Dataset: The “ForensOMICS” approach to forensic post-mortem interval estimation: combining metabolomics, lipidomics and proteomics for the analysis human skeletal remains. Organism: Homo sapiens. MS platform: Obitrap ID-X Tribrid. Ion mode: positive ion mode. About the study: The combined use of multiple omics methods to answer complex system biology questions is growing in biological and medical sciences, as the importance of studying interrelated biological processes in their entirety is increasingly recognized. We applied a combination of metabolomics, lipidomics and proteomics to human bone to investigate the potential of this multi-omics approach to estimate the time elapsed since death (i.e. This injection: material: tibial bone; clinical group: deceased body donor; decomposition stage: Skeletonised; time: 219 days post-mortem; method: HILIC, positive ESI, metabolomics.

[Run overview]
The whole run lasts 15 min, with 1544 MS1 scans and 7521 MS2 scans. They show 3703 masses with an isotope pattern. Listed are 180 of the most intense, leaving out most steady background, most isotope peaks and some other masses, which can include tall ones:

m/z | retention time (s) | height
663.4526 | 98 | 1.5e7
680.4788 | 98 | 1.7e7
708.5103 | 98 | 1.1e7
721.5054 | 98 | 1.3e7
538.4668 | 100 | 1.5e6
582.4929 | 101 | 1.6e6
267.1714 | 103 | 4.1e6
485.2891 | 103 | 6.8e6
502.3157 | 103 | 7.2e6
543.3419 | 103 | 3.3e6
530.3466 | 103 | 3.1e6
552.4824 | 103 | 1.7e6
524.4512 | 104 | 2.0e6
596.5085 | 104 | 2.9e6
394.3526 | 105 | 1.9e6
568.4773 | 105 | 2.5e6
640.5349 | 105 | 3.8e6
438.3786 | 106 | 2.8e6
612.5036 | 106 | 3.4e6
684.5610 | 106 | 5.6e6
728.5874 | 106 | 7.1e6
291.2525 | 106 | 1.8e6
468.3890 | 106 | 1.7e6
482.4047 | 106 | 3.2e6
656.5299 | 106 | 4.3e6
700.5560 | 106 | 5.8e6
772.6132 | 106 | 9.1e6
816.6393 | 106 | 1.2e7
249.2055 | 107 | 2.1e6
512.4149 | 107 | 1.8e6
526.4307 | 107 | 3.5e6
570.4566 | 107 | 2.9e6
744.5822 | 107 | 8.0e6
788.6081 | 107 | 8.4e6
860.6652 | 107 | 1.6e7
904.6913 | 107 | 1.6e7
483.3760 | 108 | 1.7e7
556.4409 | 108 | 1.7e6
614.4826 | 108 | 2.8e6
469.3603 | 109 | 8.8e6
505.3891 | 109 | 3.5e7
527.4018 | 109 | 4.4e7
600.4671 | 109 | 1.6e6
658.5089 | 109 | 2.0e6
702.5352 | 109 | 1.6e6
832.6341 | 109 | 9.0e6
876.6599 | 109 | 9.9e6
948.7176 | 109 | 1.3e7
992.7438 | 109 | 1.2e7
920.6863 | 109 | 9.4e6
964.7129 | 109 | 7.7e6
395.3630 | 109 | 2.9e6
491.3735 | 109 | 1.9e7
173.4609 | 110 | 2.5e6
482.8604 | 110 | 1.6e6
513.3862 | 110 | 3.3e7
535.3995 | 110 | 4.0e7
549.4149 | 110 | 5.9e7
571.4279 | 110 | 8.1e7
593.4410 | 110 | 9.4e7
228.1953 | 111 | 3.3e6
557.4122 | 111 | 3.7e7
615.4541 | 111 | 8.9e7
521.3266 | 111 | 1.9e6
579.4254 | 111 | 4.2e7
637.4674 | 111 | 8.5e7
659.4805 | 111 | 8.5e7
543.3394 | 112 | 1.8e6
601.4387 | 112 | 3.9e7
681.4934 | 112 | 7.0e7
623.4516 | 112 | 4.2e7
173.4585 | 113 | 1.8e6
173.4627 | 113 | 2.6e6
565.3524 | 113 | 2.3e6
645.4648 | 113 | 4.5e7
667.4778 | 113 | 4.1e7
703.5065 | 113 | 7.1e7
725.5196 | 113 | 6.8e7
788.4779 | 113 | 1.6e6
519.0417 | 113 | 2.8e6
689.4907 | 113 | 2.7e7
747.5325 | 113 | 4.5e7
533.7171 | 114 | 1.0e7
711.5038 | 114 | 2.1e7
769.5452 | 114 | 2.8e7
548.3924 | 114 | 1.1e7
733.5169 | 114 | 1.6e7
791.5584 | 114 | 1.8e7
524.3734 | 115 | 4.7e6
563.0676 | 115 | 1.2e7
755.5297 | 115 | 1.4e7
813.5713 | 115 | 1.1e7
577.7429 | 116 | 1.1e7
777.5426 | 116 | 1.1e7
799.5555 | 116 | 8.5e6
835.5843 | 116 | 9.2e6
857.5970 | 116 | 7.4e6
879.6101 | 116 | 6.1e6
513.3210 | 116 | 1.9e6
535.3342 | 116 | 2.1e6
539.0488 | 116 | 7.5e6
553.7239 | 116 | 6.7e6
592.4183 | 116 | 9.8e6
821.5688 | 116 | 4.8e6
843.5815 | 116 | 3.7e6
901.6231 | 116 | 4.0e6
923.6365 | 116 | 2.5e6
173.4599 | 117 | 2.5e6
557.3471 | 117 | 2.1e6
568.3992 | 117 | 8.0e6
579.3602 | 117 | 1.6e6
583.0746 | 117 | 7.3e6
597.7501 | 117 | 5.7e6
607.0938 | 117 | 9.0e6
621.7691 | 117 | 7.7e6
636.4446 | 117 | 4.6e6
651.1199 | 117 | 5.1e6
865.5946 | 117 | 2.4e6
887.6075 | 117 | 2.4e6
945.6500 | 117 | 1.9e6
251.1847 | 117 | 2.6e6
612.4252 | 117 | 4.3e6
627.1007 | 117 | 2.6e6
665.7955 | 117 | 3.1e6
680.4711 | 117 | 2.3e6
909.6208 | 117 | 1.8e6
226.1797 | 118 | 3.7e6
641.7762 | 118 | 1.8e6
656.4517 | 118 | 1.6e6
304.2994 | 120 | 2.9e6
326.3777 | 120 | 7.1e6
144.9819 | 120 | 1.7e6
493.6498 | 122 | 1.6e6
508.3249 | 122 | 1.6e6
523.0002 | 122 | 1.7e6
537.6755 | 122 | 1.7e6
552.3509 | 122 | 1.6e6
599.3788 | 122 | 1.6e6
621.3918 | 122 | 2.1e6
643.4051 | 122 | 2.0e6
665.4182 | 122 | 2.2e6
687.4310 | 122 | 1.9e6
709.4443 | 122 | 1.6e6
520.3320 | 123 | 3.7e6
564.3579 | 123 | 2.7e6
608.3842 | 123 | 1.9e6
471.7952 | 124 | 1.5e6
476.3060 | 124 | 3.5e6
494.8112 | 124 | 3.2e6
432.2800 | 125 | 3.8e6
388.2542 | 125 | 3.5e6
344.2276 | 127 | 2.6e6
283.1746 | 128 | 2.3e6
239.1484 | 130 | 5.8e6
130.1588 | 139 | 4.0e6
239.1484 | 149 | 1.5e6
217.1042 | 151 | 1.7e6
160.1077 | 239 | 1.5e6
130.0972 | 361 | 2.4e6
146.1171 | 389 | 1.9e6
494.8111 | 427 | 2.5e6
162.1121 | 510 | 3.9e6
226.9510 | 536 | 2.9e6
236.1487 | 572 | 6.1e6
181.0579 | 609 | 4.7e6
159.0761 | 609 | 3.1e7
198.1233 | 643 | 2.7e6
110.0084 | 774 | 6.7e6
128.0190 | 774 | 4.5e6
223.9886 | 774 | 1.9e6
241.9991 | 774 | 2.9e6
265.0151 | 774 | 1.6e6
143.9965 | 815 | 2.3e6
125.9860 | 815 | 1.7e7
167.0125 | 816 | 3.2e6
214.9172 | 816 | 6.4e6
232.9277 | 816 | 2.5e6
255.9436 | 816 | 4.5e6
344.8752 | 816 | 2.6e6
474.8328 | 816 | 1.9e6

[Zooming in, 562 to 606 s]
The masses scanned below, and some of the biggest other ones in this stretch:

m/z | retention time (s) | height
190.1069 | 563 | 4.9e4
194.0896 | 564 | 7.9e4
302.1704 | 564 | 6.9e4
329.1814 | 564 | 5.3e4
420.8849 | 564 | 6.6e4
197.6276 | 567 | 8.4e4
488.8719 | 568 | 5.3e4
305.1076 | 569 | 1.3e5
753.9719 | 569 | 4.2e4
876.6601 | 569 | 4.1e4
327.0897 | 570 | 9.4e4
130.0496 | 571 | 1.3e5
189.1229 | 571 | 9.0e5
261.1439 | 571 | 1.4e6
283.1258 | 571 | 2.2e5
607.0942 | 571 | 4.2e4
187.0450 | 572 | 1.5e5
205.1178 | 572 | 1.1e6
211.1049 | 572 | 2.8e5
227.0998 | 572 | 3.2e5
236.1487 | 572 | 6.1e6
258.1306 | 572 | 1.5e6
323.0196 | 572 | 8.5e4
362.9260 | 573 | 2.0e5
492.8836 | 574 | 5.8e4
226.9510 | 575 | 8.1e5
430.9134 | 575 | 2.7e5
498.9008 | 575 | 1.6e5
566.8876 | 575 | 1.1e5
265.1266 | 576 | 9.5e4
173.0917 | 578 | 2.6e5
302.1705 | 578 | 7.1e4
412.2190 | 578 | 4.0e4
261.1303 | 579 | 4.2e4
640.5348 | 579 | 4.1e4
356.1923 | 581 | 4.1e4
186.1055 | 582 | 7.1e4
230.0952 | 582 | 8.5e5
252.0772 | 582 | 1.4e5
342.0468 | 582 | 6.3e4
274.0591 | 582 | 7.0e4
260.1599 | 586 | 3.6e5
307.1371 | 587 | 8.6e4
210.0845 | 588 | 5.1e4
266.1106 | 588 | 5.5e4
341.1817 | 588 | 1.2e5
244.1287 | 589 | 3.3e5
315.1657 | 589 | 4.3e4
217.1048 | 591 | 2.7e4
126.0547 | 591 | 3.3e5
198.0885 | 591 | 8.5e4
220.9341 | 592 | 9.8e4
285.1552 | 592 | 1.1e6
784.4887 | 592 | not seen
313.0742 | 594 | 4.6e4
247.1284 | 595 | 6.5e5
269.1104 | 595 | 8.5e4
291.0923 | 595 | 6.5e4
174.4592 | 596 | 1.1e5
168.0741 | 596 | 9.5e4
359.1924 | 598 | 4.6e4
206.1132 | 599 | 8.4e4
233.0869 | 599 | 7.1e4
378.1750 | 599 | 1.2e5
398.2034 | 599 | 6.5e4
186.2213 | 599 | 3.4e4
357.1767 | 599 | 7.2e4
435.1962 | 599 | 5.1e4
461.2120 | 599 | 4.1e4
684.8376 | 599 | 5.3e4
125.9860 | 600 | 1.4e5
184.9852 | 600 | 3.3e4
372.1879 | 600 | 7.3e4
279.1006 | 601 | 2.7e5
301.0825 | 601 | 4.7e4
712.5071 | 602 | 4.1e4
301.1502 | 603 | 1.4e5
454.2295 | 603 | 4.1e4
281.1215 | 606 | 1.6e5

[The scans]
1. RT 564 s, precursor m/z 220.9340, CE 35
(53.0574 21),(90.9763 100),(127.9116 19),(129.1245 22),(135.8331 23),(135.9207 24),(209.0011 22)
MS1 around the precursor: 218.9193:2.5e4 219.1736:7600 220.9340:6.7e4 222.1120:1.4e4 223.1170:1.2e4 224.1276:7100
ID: Reads as inorganic or metal-containing ion. Estimated probability 0.65.

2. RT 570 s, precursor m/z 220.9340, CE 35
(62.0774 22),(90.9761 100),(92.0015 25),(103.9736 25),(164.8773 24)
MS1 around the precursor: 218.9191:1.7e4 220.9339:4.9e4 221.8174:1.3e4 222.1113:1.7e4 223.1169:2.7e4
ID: Reads as inorganic or metal-containing ion. Estimated probability 0.65.

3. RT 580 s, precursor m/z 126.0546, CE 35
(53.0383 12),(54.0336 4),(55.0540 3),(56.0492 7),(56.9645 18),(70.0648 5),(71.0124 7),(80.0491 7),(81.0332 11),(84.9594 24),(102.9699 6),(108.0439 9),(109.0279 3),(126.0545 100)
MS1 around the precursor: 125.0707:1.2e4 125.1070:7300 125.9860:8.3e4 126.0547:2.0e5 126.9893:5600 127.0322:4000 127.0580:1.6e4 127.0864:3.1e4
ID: Ion C6H8NO2+, likely [M+H]+ of C6H7NO2; structure open. Estimated probability 0.80.
Peak assignments:
53.0383 C4H5+ (C2H3NO2 lost)
54.0336 C3H4N+ (C3H4O2 lost)
55.0540 C4H7+ (C2HNO2 lost)
56.0492 C3H6N+ (C3H2O2 lost)
70.0648 C4H8N+ (C2O2 lost)
71.0124 C3H3O2+ (C3H5N lost)
80.0491 C5H6N+ (CH2O2 lost)
81.0332 C5H5O+ (CH3NO lost)
108.0439 C6H6NO+ (H2O lost)
109.0279 C6H5O2+ (NH3 lost)
126.0545 C6H8NO2+ (precursor)
Possible structures for C6H7NO2 [M+H]+ (probability):
7-methyl-4H-1,4-oxazepin-5-one, CC1=CC(=O)NC=CO1: 0.09
2-methyl-4H-1,4-oxazepin-5-one, CC1=CNC(=O)C=CO1: 0.06
Cc1occc(=O)c1N (in silico): 0.04
2-methyl-1,4-oxazepin-6-ol, CC1=CN=CC(O)=CO1: 0.03
Cc1c(N)occc1=O (in silico): 0.03
not listed: 0.75

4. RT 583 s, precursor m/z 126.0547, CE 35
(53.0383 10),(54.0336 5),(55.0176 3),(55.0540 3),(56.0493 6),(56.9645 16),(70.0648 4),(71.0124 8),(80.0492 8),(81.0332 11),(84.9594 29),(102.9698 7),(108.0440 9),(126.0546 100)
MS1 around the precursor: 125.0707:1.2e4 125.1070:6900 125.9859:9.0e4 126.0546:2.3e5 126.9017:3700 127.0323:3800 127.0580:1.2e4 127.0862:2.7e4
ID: Ion C6H8NO2+, likely [M+H]+ of C6H7NO2; structure open. Estimated probability 0.80.
Peak assignments:
53.0383 C4H5+ (C2H3NO2 lost)
54.0336 C3H4N+ (C3H4O2 lost)
55.0176 C3H3O+ (C3H5NO lost)
55.0540 C4H7+ (C2HNO2 lost)
56.0493 C3H6N+ (C3H2O2 lost)
70.0648 C4H8N+ (C2O2 lost)
71.0124 C3H3O2+ (C3H5N lost)
80.0492 C5H6N+ (CH2O2 lost)
81.0332 C5H5O+ (CH3NO lost)
108.0440 C6H6NO+ (H2O lost)
126.0546 C6H8NO2+ (precursor)
Possible structures for C6H7NO2 [M+H]+ (probability):
7-methyl-4H-1,4-oxazepin-5-one, CC1=CC(=O)NC=CO1: 0.09
2-methyl-4H-1,4-oxazepin-5-one, CC1=CNC(=O)C=CO1: 0.06
Cc1occc(=O)c1N (in silico): 0.04
2-methyl-1,4-oxazepin-6-ol, CC1=CN=CC(O)=CO1: 0.03
Cc1c(N)occc1=O (in silico): 0.03
not listed: 0.75

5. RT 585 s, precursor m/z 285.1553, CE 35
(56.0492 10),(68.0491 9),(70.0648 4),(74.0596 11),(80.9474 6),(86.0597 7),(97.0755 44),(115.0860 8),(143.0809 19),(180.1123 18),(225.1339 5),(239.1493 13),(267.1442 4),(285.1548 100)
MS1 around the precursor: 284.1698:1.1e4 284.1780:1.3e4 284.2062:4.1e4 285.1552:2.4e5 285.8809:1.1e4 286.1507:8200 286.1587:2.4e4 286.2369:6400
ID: Ion C12H21N4O4+, likely [M+H]+ of C12H20N4O4; structure open. Estimated probability 0.75.
Peak assignments:
56.0492 C3H6N+
68.0491 C4H6N+
70.0648 C4H8N+
74.0596 C3H8NO+
86.0597 C4H8NO+ (C8H13N3O3 lost)
97.0755 C5H9N2+ (C7H12N2O4 lost)
115.0860 C5H11N2O+ (C7H10N2O3 lost)
143.0809 C6H11N2O2+ (C6H10N2O2 lost)
180.1123 C9H14N3O+ (C3H7NO3 lost)
225.1339 C10H17N4O2+ (C2H4O2 lost)
239.1493 C11H19N4O2+ (CH2O2 lost)
267.1442 C12H19N4O3+ (H2O lost)
285.1548 C12H21N4O4+ (precursor)

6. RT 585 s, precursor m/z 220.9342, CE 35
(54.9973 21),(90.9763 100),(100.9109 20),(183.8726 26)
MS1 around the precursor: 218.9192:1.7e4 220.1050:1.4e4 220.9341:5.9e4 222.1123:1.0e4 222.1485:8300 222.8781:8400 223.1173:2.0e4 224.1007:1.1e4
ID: Reads as inorganic or metal-containing ion. Estimated probability 0.65.

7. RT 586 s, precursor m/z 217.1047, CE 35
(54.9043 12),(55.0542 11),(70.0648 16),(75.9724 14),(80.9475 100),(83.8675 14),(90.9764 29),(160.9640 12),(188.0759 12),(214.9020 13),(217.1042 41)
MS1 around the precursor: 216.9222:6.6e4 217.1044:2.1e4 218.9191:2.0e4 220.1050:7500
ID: No annotation. The spectrum may be mixed.

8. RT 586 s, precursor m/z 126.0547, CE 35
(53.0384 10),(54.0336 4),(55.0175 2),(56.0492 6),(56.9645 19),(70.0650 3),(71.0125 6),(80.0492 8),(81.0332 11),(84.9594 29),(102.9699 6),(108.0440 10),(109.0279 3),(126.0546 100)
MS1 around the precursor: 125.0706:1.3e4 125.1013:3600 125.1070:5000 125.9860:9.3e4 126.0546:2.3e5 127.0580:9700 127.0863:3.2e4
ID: Ion C6H8NO2+, likely [M+H]+ of C6H7NO2; structure open. Estimated probability 0.80.
Peak assignments:
53.0384 C4H5+ (C2H3NO2 lost)
54.0336 C3H4N+ (C3H4O2 lost)
55.0175 C3H3O+ (C3H5NO lost)
56.0492 C3H6N+ (C3H2O2 lost)
70.0650 C4H8N+ (C2O2 lost)
71.0125 C3H3O2+ (C3H5N lost)
80.0492 C5H6N+ (CH2O2 lost)
81.0332 C5H5O+ (CH3NO lost)
108.0440 C6H6NO+ (H2O lost)
109.0279 C6H5O2+ (NH3 lost)
126.0546 C6H8NO2+ (precursor)
Possible structures for C6H7NO2 [M+H]+ (probability):
7-methyl-4H-1,4-oxazepin-5-one, CC1=CC(=O)NC=CO1: 0.09
2-methyl-4H-1,4-oxazepin-5-one, CC1=CNC(=O)C=CO1: 0.06
Cc1occc(=O)c1N (in silico): 0.04
2-methyl-1,4-oxazepin-6-ol, CC1=CN=CC(O)=CO1: 0.03
Cc1c(N)occc1=O (in silico): 0.03
not listed: 0.75

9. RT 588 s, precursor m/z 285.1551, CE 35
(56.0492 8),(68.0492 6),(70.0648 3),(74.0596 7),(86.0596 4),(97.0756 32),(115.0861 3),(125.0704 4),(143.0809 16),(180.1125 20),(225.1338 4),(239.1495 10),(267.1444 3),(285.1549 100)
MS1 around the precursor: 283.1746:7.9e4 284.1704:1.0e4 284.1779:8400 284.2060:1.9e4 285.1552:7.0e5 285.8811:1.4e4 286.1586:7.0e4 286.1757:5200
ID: Ion C12H21N4O4+, likely [M+H]+ of C12H20N4O4; structure open. Estimated probability 0.75.
Peak assignments:
56.0492 C3H6N+
68.0492 C4H6N+
70.0648 C4H8N+
74.0596 C3H8NO+
86.0596 C4H8NO+ (C8H13N3O3 lost)
97.0756 C5H9N2+ (C7H12N2O4 lost)
115.0861 C5H11N2O+ (C7H10N2O3 lost)
125.0704 C6H9N2O+ (C6H12N2O3 lost)
143.0809 C6H11N2O2+ (C6H10N2O2 lost)
180.1125 C9H14N3O+ (C3H7NO3 lost)
225.1338 C10H17N4O2+ (C2H4O2 lost)
239.1495 C11H19N4O2+ (CH2O2 lost)
267.1444 C12H19N4O3+ (H2O lost)
285.1549 C12H21N4O4+ (precursor)

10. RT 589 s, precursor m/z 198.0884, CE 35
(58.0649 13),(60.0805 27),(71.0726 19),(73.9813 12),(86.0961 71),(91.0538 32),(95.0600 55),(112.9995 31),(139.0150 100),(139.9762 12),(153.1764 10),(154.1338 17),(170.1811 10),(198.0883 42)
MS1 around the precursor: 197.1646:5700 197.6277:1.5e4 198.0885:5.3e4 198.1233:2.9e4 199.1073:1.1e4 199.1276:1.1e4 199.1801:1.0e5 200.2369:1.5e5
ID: The ion is C6H17NO4P+. Estimated probability 0.96.
Peak assignments:
58.0649 C3H8N+ (C3H9O4P lost)
60.0805 C3H10N+ (C3H7O4P lost)
86.0961 C5H12N+ (CH5O4P lost)
112.9995 CH6O4P+ (C5H11N lost)
139.0150 C3H8O4P+ (C3H9N lost)
198.0883 C6H17NO4P+ (precursor)
Possible structures for C6H16NO4P [M]+ (probability):
2-[hydroxy(methoxy)phosphoryl]oxyethyl-trimethylazanium, COP(=O)([O-])OCC[N+](C)(C)C: 0.24
not listed: 0.76

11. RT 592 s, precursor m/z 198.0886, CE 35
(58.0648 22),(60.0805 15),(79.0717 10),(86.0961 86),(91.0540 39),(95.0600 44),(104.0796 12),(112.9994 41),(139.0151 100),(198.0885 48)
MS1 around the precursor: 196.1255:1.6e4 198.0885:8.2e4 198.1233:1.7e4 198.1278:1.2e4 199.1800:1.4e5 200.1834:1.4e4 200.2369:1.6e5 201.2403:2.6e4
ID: The ion is C6H17NO4P+. Estimated probability 0.96.
Peak assignments:
58.0648 C3H8N+ (C3H9O4P lost)
60.0805 C3H10N+ (C3H7O4P lost)
86.0961 C5H12N+ (CH5O4P lost)
112.9994 CH6O4P+ (C5H11N lost)
139.0151 C3H8O4P+ (C3H9N lost)
198.0885 C6H17NO4P+ (precursor)
Possible structures for C6H16NO4P [M]+ (probability):
2-[hydroxy(methoxy)phosphoryl]oxyethyl-trimethylazanium, COP(=O)([O-])OCC[N+](C)(C)C: 0.24
not listed: 0.76

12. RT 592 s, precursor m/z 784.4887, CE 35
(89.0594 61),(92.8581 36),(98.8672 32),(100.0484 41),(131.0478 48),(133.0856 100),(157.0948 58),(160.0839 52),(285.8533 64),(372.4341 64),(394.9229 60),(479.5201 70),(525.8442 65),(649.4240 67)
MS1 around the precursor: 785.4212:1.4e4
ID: Likely HO-PEG17-OH, OCCOCCOCCOCCOCCOCCOCCOCCOCCOCCOCCOCCOCCOCCOCCOCCOCCO (C34H70O18, [M+NH4]+). Some main peaks are unassigned, so the spectrum may be mixed.

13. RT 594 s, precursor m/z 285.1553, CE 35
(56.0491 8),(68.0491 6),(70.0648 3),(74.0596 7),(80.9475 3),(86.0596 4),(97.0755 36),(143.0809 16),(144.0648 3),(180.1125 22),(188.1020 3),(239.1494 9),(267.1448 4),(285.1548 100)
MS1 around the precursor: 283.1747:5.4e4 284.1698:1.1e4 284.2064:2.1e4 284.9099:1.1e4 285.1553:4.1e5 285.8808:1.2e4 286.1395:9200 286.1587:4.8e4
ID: Ion C12H21N4O4+, likely [M+H]+ of C12H20N4O4; structure open. Estimated probability 0.75. Likely class: Carboxylic acids and derivatives.
Peak assignments:
56.0491 C3H6N+
68.0491 C4H6N+
70.0648 C4H8N+
74.0596 C3H8NO+
86.0596 C4H8NO+ (C8H13N3O3 lost)
97.0755 C5H9N2+ (C7H12N2O4 lost)
143.0809 C6H11N2O2+ (C6H10N2O2 lost)
144.0648 C6H10NO3+ (C6H11N3O lost)
180.1125 C9H14N3O+ (C3H7NO3 lost)
188.1020 C7H14N3O3+ (C5H7NO lost)
239.1494 C11H19N4O2+ (CH2O2 lost)
267.1448 C12H19N4O3+ (H2O lost)
285.1548 C12H21N4O4+ (precursor)

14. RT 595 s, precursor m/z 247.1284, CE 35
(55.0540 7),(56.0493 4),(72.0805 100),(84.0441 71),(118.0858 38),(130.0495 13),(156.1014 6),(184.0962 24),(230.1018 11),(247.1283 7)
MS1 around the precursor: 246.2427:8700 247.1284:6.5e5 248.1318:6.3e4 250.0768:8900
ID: Likely gamma-glutamylvaline, CC(C)C(NC(=O)CCC(N)C(=O)O)C(=O)O (C10H18N2O5, [M+H]+). Estimated probability 0.71.
Peak assignments:
55.0540 C4H7+ (C6H12N2O5 lost)
72.0805 C4H10N+ valine immonium
84.0441 C4H6NO+ (C6H13NO4 lost)
118.0858 C5H12NO2+ (C5H7NO3 lost)
130.0495 C5H8NO3+ (C5H11NO2 lost)
156.1014 C8H14NO2+ (C2H5NO3 lost)
184.0962 C9H14NO3+ (CH5NO2 lost)
230.1018 C10H16NO5+ (NH3 lost)
247.1283 C10H19N2O5+ (precursor)
Possible structures for C10H18N2O5 [M+H]+ (probability):
gamma-glutamylvaline, CC(C)C(NC(=O)CCC(N)C(=O)O)C(=O)O: 0.71
2-amino-5-[[(1S)-1-carboxybutyl]amino]-5-oxopentanoic acid, CCCC(NC(=O)CCC(N)C(=O)O)C(=O)O: 0.04
not listed: 0.25

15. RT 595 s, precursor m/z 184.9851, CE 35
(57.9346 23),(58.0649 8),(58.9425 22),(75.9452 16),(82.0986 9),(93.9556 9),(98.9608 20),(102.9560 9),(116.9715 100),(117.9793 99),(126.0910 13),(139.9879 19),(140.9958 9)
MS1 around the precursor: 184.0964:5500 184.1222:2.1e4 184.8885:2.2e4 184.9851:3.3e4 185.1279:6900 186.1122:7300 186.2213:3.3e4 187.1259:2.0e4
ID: Reads as inorganic or metal-containing ion. Estimated probability 0.80.

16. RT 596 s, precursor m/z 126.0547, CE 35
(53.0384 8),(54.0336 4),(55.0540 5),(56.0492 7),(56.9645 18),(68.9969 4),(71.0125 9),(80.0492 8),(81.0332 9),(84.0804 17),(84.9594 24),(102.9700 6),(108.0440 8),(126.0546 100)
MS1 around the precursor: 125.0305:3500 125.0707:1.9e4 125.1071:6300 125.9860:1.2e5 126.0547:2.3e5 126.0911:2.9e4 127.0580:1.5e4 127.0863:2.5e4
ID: Ion C6H8NO2+, likely [M+H]+ of C6H7NO2; structure open. Estimated probability 0.79.
Peak assignments:
53.0384 C4H5+ (C2H3NO2 lost)
54.0336 C3H4N+ (C3H4O2 lost)
55.0540 C4H7+ (C2HNO2 lost)
56.0492 C3H6N+ (C3H2O2 lost)
68.9969 C3HO2+ (C3H7N lost)
71.0125 C3H3O2+ (C3H5N lost)
80.0492 C5H6N+ (CH2O2 lost)
81.0332 C5H5O+ (CH3NO lost)
108.0440 C6H6NO+ (H2O lost)
126.0546 C6H8NO2+ (precursor)
Possible structures for C6H7NO2 [M+H]+ (probability):
7-methyl-4H-1,4-oxazepin-5-one, CC1=CC(=O)NC=CO1: 0.09
2-methyl-4H-1,4-oxazepin-5-one, CC1=CNC(=O)C=CO1: 0.06
Cc1occc(=O)c1N (in silico): 0.04
2-methyl-1,4-oxazepin-6-ol, CC1=CN=CC(O)=CO1: 0.03
Cc1c(N)occc1=O (in silico): 0.03
not listed: 0.75

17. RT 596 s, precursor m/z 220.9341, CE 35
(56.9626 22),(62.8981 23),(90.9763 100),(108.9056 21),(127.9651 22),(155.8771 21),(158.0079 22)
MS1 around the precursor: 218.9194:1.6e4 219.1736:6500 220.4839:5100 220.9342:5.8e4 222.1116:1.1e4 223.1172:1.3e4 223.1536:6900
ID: Reads as inorganic or metal-containing ion. Estimated probability 0.65.

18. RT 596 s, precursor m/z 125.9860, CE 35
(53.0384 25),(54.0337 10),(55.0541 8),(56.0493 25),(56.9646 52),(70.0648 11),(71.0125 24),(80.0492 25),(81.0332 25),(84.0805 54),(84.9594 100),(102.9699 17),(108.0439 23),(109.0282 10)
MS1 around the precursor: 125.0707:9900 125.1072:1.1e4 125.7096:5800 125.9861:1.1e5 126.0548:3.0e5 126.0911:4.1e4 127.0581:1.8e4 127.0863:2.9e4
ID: No annotation. The spectrum may be mixed.

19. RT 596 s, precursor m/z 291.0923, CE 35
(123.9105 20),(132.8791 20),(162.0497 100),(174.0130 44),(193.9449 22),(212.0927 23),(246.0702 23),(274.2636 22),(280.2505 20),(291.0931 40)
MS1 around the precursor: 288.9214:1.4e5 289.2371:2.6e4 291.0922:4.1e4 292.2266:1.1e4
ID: Comes out with scan 14, and together they fit one molecule, C10H18N2O5, as [M+H]+ there and [M+2Na-H]+ here. From this scan alone: Losses from the precursor: CH3NO to 246.0702, C5H7NO3 to 162.0497.

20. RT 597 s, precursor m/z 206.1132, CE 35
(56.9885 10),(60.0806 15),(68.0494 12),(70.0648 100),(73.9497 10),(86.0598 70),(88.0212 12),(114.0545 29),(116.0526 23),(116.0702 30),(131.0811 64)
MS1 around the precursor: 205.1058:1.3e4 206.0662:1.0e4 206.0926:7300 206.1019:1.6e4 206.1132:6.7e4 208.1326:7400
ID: Tentatively N(delta)-hydroxy-N(omega)-methyl-citrulline, CNC(=O)N(O)CCCC(N)C(=O)O (C7H15N3O4, [M+H]+). Estimated probability 0.50.
Peak assignments:
60.0806 C3H10N+ (C4H6N2O4 lost)
68.0494 C4H6N+ (C3H10N2O4 lost)
70.0648 C4H8N+ (C3H8N2O4 lost)
86.0598 C4H8NO+ (C3H8N2O3 lost)
114.0545 C5H8NO2+ (C2H8N2O2 lost)
116.0702 C5H10NO2+ (C2H6N2O2 lost)
131.0811 C5H11N2O2+ (C2H5NO2 lost)
Possible structures for C7H15N3O4 [M+H]+ (probability):
N(delta)-hydroxy-N(omega)-methyl-citrulline, CNC(=O)N(O)CCCC(N)C(=O)O: 0.50
not listed: 0.50

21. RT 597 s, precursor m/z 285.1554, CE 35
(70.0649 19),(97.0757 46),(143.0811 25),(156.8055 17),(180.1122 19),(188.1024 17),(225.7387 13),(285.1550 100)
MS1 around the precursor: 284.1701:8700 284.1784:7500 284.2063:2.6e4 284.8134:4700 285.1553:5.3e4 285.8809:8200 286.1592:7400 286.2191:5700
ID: The ion is C12H21N4O4+. This scan alone may not settle the call. Estimated probability 0.92.
Peak assignments:
70.0649 C4H8N+
97.0757 C5H9N2+ (C7H12N2O4 lost)
143.0811 C6H11N2O2+ (C6H10N2O2 lost)
180.1122 C9H14N3O+ (C3H7NO3 lost)
188.1024 C7H14N3O3+ (C5H7NO lost)
285.1550 C12H21N4O4+ (precursor)

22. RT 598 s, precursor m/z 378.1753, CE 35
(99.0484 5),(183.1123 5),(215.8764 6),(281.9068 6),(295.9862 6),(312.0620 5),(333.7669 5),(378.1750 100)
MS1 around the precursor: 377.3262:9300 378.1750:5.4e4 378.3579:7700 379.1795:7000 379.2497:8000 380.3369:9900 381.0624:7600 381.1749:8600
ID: Best ion formula, uncertain: C15H25N5NaO5+. This ion alone may not settle the call.

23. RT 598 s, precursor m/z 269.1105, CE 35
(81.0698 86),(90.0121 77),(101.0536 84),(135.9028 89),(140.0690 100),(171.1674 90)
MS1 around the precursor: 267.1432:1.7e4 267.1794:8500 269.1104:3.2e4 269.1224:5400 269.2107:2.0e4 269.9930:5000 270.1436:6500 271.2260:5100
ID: Elutes with scan 14, and together they fit one molecule, C10H18N2O5, as [M+H]+ there and [M+Na]+ here. That would make the ion C10H18N2NaO5+.

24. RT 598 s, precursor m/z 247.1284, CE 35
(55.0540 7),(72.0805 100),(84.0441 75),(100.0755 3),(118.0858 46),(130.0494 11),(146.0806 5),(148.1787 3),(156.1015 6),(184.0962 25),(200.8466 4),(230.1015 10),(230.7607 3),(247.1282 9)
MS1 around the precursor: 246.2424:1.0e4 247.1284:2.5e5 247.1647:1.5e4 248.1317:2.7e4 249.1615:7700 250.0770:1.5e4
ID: Likely gamma-glutamylvaline, CC(C)C(NC(=O)CCC(N)C(=O)O)C(=O)O (C10H18N2O5, [M+H]+). Estimated probability 0.71.
Peak assignments:
55.0540 C4H7+ (C6H12N2O5 lost)
72.0805 C4H10N+ valine immonium
84.0441 C4H6NO+ (C6H13NO4 lost)
118.0858 C5H12NO2+ (C5H7NO3 lost)
130.0494 C5H8NO3+ (C5H11NO2 lost)
146.0806 C6H12NO3+ (C4H7NO2 lost)
156.1015 C8H14NO2+ (C2H5NO3 lost)
184.0962 C9H14NO3+ (CH5NO2 lost)
230.1015 C10H16NO5+ (NH3 lost)
247.1282 C10H19N2O5+ (precursor)
Possible structures for C10H18N2O5 [M+H]+ (probability):
gamma-glutamylvaline, CC(C)C(NC(=O)CCC(N)C(=O)O)C(=O)O: 0.71
2-amino-5-[[(1S)-1-carboxybutyl]amino]-5-oxopentanoic acid, CCCC(NC(=O)CCC(N)C(=O)O)C(=O)O: 0.04
not listed: 0.25

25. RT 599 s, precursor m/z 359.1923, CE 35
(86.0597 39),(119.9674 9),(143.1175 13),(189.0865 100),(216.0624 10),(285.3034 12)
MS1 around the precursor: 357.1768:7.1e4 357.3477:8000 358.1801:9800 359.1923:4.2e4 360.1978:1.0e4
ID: Ion C15H27N4O6+, likely [M+H]+ of C15H26N4O6; structure open. Estimated probability 0.98.
Peak assignments:
86.0597 C4H8NO+
143.1175 C7H15N2O+
189.0865 C7H13N2O4+ (C8H14N2O2 lost)
Possible structures for C15H26N4O6 [M+H]+ (probability):
CC(C)CC(NC(=O)CN)C(=O)N1CC(O)CC1C(=O)NCC(=O)O (in silico): 0.10
CCC(C)C(NC(=O)CN)C(=O)N1CC(O)CC1C(=O)NCC(=O)O (in silico): 0.04
not listed: 0.86

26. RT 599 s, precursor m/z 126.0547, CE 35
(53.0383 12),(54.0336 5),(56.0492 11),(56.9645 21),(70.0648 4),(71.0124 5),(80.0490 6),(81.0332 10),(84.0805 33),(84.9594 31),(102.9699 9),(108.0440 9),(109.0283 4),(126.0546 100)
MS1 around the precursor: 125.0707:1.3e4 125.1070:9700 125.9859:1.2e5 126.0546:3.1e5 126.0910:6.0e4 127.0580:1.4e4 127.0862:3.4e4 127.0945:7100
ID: Ion C6H8NO2+, likely [M+H]+ of C6H7NO2; structure open.

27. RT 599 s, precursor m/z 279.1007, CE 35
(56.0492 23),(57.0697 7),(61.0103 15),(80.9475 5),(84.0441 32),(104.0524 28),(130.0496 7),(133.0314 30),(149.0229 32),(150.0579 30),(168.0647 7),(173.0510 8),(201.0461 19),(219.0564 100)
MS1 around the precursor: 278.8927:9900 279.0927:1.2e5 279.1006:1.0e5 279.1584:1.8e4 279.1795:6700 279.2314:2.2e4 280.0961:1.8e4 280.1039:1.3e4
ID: Losses from the precursor: C5H7NO3 to 150.0579. The spectrum may be mixed.

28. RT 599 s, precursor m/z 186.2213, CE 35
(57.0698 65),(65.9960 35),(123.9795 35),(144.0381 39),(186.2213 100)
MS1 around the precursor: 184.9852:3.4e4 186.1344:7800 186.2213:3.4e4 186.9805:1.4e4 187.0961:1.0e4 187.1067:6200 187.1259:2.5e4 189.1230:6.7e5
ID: The ion is C12H28N+.

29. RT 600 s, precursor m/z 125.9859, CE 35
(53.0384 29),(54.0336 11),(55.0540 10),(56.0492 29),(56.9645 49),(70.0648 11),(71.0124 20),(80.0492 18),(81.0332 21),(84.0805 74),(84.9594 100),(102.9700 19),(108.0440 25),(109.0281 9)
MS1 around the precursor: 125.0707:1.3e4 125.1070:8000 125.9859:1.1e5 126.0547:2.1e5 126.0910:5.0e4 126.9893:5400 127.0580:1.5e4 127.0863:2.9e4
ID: Not annotated. The spectrum may be mixed.

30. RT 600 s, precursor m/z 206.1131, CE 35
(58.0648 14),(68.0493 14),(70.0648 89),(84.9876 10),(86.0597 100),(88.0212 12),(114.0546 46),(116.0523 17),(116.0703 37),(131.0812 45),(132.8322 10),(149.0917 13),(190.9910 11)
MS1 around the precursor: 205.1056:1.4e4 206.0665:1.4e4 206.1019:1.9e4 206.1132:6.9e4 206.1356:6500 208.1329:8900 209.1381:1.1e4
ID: Ion C7H16N3O4+, likely [M+H]+ of C7H15N3O4; structure open. Estimated probability 0.97. Likely class: Carboxylic acids and derivatives.
Peak assignments:
58.0648 C3H8N+ (C4H8N2O4 lost)
68.0493 C4H6N+ (C3H10N2O4 lost)
70.0648 C4H8N+ (C3H8N2O4 lost)
86.0597 C4H8NO+ (C3H8N2O3 lost)
114.0546 C5H8NO2+ (C2H8N2O2 lost)
116.0703 C5H10NO2+ (C2H6N2O2 lost)
131.0812 C5H11N2O2+ (C2H5NO2 lost)
149.0917 C5H13N2O3+ (C2H3NO lost)
Possible structures for C7H15N3O4 [M+H]+ (probability):
N(delta)-hydroxy-N(omega)-methyl-citrulline, CNC(=O)N(O)CCCC(N)C(=O)O: 0.50
not listed: 0.50

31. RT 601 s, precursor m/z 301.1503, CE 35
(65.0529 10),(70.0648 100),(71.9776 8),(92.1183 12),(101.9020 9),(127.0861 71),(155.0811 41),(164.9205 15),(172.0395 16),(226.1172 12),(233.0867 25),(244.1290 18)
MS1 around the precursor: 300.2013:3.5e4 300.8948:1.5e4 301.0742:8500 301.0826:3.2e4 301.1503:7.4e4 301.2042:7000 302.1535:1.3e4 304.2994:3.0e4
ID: Ion C12H21N4O5+, likely [M+H]+ of C12H20N4O5; structure open. Estimated probability 0.95.
Peak assignments:
70.0648 C4H8N+
127.0861 C6H11N2O+ (C6H10N2O4 lost)
155.0811 C7H11N2O2+ (C5H10N2O3 lost)
172.0395 C10H6NO2+
226.1172 C10H16N3O3+ (C2H5NO2 lost)
233.0867 C7H13N4O5+ (C5H8 lost)
244.1290 C10H18N3O4+ (C2H3NO lost)
Possible structures for C12H20N4O5 [M+H]+ (probability):
CC(NC(=O)C1CCCN1C(=O)CN)C(=O)NCC(=O)O (in silico): 0.14
not listed: 0.86

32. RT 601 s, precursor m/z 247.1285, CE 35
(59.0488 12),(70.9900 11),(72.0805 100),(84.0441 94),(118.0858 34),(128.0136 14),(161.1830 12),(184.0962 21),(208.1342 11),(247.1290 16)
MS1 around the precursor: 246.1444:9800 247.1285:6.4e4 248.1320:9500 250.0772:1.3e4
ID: Tentatively gamma-glutamylvaline, CC(C)C(NC(=O)CCC(N)C(=O)O)C(=O)O (C10H18N2O5, [M+H]+). Estimated probability 0.68. Likely class: Carboxylic acids and derivatives.
Peak assignments:
59.0488 C3H7O+ (C7H12N2O4 lost)
72.0805 C4H10N+ (C6H9NO5 lost)
84.0441 C4H6NO+ (C6H13NO4 lost)
118.0858 C5H12NO2+ (C5H7NO3 lost)
184.0962 C9H14NO3+ (CH5NO2 lost)
247.1290 C10H19N2O5+ (precursor)
Possible structures for C10H18N2O5 [M+H]+ (probability):
gamma-glutamylvaline, CC(C)C(NC(=O)CCC(N)C(=O)O)C(=O)O: 0.68
2-amino-5-[[(1S)-1-carboxybutyl]amino]-5-oxopentanoic acid, CCCC(NC(=O)CCC(N)C(=O)O)C(=O)O: 0.04
not listed: 0.28

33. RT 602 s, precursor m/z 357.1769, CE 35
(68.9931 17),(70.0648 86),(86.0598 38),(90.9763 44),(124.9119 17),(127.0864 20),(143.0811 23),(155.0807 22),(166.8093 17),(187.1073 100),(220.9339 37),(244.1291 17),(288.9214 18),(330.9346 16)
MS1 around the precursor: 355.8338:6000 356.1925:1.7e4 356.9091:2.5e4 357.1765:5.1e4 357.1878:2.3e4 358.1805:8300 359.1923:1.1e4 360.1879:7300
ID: Ion C15H25N4O6+, likely [M+H]+ of C15H24N4O6; structure open. This scan alone may not settle the call. Estimated probability 0.93.
Peak assignments:
70.0648 C4H8N+
86.0598 C4H8NO+
127.0864 C6H11N2O+
143.0811 C6H11N2O2+
155.0807 C7H11N2O2+
187.1073 C8H15N2O3+ (C7H10N2O3 lost)
244.1291 C10H18N3O4+ (C5H7NO2 lost)
Possible structures for C15H24N4O6 [M+H]+ (probability):
CC(NC(=O)C1CCCN1C(=O)CNC(=O)C1CC(O)CN1)C(=O)O (in silico): 0.16
not listed: 0.84

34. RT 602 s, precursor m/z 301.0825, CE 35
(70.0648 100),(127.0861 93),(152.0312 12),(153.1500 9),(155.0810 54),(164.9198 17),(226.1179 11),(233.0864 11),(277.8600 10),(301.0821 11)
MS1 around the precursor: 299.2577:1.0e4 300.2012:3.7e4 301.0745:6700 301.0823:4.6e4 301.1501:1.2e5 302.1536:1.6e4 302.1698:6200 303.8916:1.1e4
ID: Likely gamma-Glutamylmethionine, CSCCC(NC(=O)CCC(N)C(=O)O)C(=O)O (C10H18N2O5S, [M+Na]+). Estimated probability 0.70. Likely class: Carboxylic acids and derivatives. This ion alone may not settle the call. The spectrum may be mixed.
Peak assignments:
70.0648 C4H8N+
127.0861 C6H11N2O+ (C4H7NaO4S lost)
152.0312 C5H7NNaO3+ (C5H11NO2S lost)
155.0810 C7H11N2O2+ (C3H7NaO3S lost)
301.0821 C10H18N2NaO5S+ (precursor)

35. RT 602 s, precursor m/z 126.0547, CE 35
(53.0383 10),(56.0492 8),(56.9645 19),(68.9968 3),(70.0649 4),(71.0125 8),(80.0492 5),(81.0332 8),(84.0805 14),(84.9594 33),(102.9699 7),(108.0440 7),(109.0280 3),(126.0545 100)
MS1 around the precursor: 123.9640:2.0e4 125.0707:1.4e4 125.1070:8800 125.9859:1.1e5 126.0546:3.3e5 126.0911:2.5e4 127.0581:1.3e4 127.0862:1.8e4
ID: Ion C6H8NO2+, likely [M+H]+ of C6H7NO2; structure open.

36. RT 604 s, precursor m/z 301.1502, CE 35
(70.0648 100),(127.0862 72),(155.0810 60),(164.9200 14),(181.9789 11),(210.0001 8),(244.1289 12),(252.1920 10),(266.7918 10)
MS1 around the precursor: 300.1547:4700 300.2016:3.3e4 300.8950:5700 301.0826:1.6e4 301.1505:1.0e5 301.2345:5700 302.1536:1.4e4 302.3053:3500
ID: Ion C12H21N4O5+, likely [M+H]+ of C12H20N4O5; structure open. Estimated probability 0.97.
Peak assignments:
70.0648 C4H8N+
127.0862 C6H11N2O+ (C6H10N2O4 lost)
155.0810 C7H11N2O2+ (C5H10N2O3 lost)
244.1289 C10H18N3O4+ (C2H3NO lost)
Possible structures for C12H20N4O5 [M+H]+ (probability):
CC(NC(=O)C1CCCN1C(=O)CN)C(=O)NCC(=O)O (in silico): 0.14
not listed: 0.86

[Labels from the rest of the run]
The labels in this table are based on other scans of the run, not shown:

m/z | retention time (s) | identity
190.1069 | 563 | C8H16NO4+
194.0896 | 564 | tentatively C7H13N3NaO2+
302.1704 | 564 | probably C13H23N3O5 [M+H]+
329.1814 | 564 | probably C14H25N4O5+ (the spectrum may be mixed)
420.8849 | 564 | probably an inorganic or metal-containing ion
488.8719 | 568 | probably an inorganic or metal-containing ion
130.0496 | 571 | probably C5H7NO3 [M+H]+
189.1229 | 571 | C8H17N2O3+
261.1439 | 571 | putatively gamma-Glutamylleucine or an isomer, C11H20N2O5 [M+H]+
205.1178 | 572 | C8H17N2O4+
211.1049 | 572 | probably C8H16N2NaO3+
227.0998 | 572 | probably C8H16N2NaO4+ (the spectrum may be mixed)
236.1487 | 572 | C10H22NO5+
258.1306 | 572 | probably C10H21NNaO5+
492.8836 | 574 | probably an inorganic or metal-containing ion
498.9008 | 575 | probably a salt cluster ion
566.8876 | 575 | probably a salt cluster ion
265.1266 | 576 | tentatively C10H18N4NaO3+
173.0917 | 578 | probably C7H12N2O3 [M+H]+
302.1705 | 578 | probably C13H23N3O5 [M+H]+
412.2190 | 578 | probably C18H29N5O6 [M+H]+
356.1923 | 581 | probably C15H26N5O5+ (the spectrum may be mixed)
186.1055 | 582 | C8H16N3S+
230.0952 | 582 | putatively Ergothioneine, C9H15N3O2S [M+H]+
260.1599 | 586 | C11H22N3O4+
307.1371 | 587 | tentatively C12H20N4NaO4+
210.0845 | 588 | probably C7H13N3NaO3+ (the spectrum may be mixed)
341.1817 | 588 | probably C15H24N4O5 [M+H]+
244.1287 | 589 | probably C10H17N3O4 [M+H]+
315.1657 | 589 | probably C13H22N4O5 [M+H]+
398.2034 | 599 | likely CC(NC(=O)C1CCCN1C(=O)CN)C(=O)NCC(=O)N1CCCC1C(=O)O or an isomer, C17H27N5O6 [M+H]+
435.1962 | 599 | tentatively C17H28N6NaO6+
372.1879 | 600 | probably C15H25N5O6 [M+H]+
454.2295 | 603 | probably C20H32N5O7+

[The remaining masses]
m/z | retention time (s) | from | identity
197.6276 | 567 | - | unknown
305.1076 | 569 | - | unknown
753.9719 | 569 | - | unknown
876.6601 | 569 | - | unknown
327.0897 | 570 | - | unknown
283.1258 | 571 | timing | probably [M+Na]+ of the molecule that gives 261.1439 (putatively gamma-Glutamylleucine or an isomer)
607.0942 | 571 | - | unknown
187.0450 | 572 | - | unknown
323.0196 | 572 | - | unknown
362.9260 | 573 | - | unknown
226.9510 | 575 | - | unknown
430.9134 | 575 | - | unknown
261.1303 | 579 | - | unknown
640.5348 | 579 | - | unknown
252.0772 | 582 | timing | probably [M+Na]+ of the molecule that gives 230.0952 (putatively Ergothioneine)
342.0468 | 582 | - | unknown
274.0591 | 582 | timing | probably [M+2Na-H]+ of the molecule that gives 230.0952 (putatively Ergothioneine)
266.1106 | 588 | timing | probably [M+Na]+ of the molecule that gives 244.1287 (C10H17N3O4)
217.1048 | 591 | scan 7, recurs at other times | unknown (perhaps background, or a peak's tail)
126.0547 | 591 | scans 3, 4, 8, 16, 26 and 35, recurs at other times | probably C6H7NO2 [M+H]+ (perhaps background, or a peak's tail)
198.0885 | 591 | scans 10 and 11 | C6H17NO4P+
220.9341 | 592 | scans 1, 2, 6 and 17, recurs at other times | probably an inorganic or metal-containing ion (perhaps background, or a peak's tail)
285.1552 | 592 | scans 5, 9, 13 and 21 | probably C12H20N4O4 [M+H]+
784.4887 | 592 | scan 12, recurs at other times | likely HO-PEG17-OH, C34H70O18 [M+NH4]+ (the spectrum may be mixed), usually a lab contaminant (not in the survey scan, so doubtful) (perhaps background, or a peak's tail)
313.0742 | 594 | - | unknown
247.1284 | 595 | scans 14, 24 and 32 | likely gamma-glutamylvaline, C10H18N2O5 [M+H]+
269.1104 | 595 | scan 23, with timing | probably [M+Na]+ of the molecule that gives 247.1284 (likely gamma-glutamylvaline)
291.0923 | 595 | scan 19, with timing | probably [M+2Na-H]+ of the molecule that gives 247.1284 (likely gamma-glutamylvaline)
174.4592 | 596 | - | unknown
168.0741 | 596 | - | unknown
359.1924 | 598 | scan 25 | probably C15H26N4O6 [M+H]+
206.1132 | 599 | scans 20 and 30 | tentatively N(delta)-hydroxy-N(omega)-methyl-citrulline, C7H15N3O4 [M+H]+
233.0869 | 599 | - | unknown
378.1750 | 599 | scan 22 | tentatively C15H25N5NaO5+
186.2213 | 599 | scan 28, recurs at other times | probably C12H28N+ (perhaps background, or a peak's tail)
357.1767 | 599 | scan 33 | probably C15H24N4O6 [M+H]+
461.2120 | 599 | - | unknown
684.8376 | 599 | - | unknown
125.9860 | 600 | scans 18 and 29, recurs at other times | unknown (perhaps background, or a peak's tail)
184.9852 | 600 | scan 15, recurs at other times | probably an inorganic or metal-containing ion (perhaps background, or a peak's tail)
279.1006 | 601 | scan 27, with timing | probably [M+H]+ of the molecule that gives 301.0825 (likely gamma-Glutamylmethionine)
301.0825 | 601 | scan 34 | likely gamma-Glutamylmethionine, C10H18N2O5S [M+Na]+ (the spectrum may be mixed)
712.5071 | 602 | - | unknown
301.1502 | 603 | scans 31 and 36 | probably C12H20N4O5 [M+H]+
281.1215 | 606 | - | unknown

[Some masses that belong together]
- At 571 s, 2 masses probably come from one molecule, putatively gamma-Glutamylleucine or an isomer (C11H20N2O5): 261.1439 [M+H]+ and 283.1258 [M+Na]+.
- At 582 s, 3 masses probably come from one molecule, putatively Ergothioneine (C9H15N3O2S): 230.0952 [M+H]+, 252.0772 [M+Na]+ and 274.0591 [M+2Na-H]+.
- At 589 s, 2 masses probably come from one molecule, C10H17N3O4: 244.1287 [M+H]+ and 266.1106 [M+Na]+.
- At 595 s, 3 masses probably come from one molecule, likely gamma-glutamylvaline (C10H18N2O5): 247.1284 [M+H]+, 269.1104 [M+Na]+ and 291.0923 [M+2Na-H]+.
- At 601 s, 2 masses probably come from one molecule, likely gamma-Glutamylmethionine (C10H18N2O5S): 301.0825 [M+Na]+ and 279.1006 [M+H]+.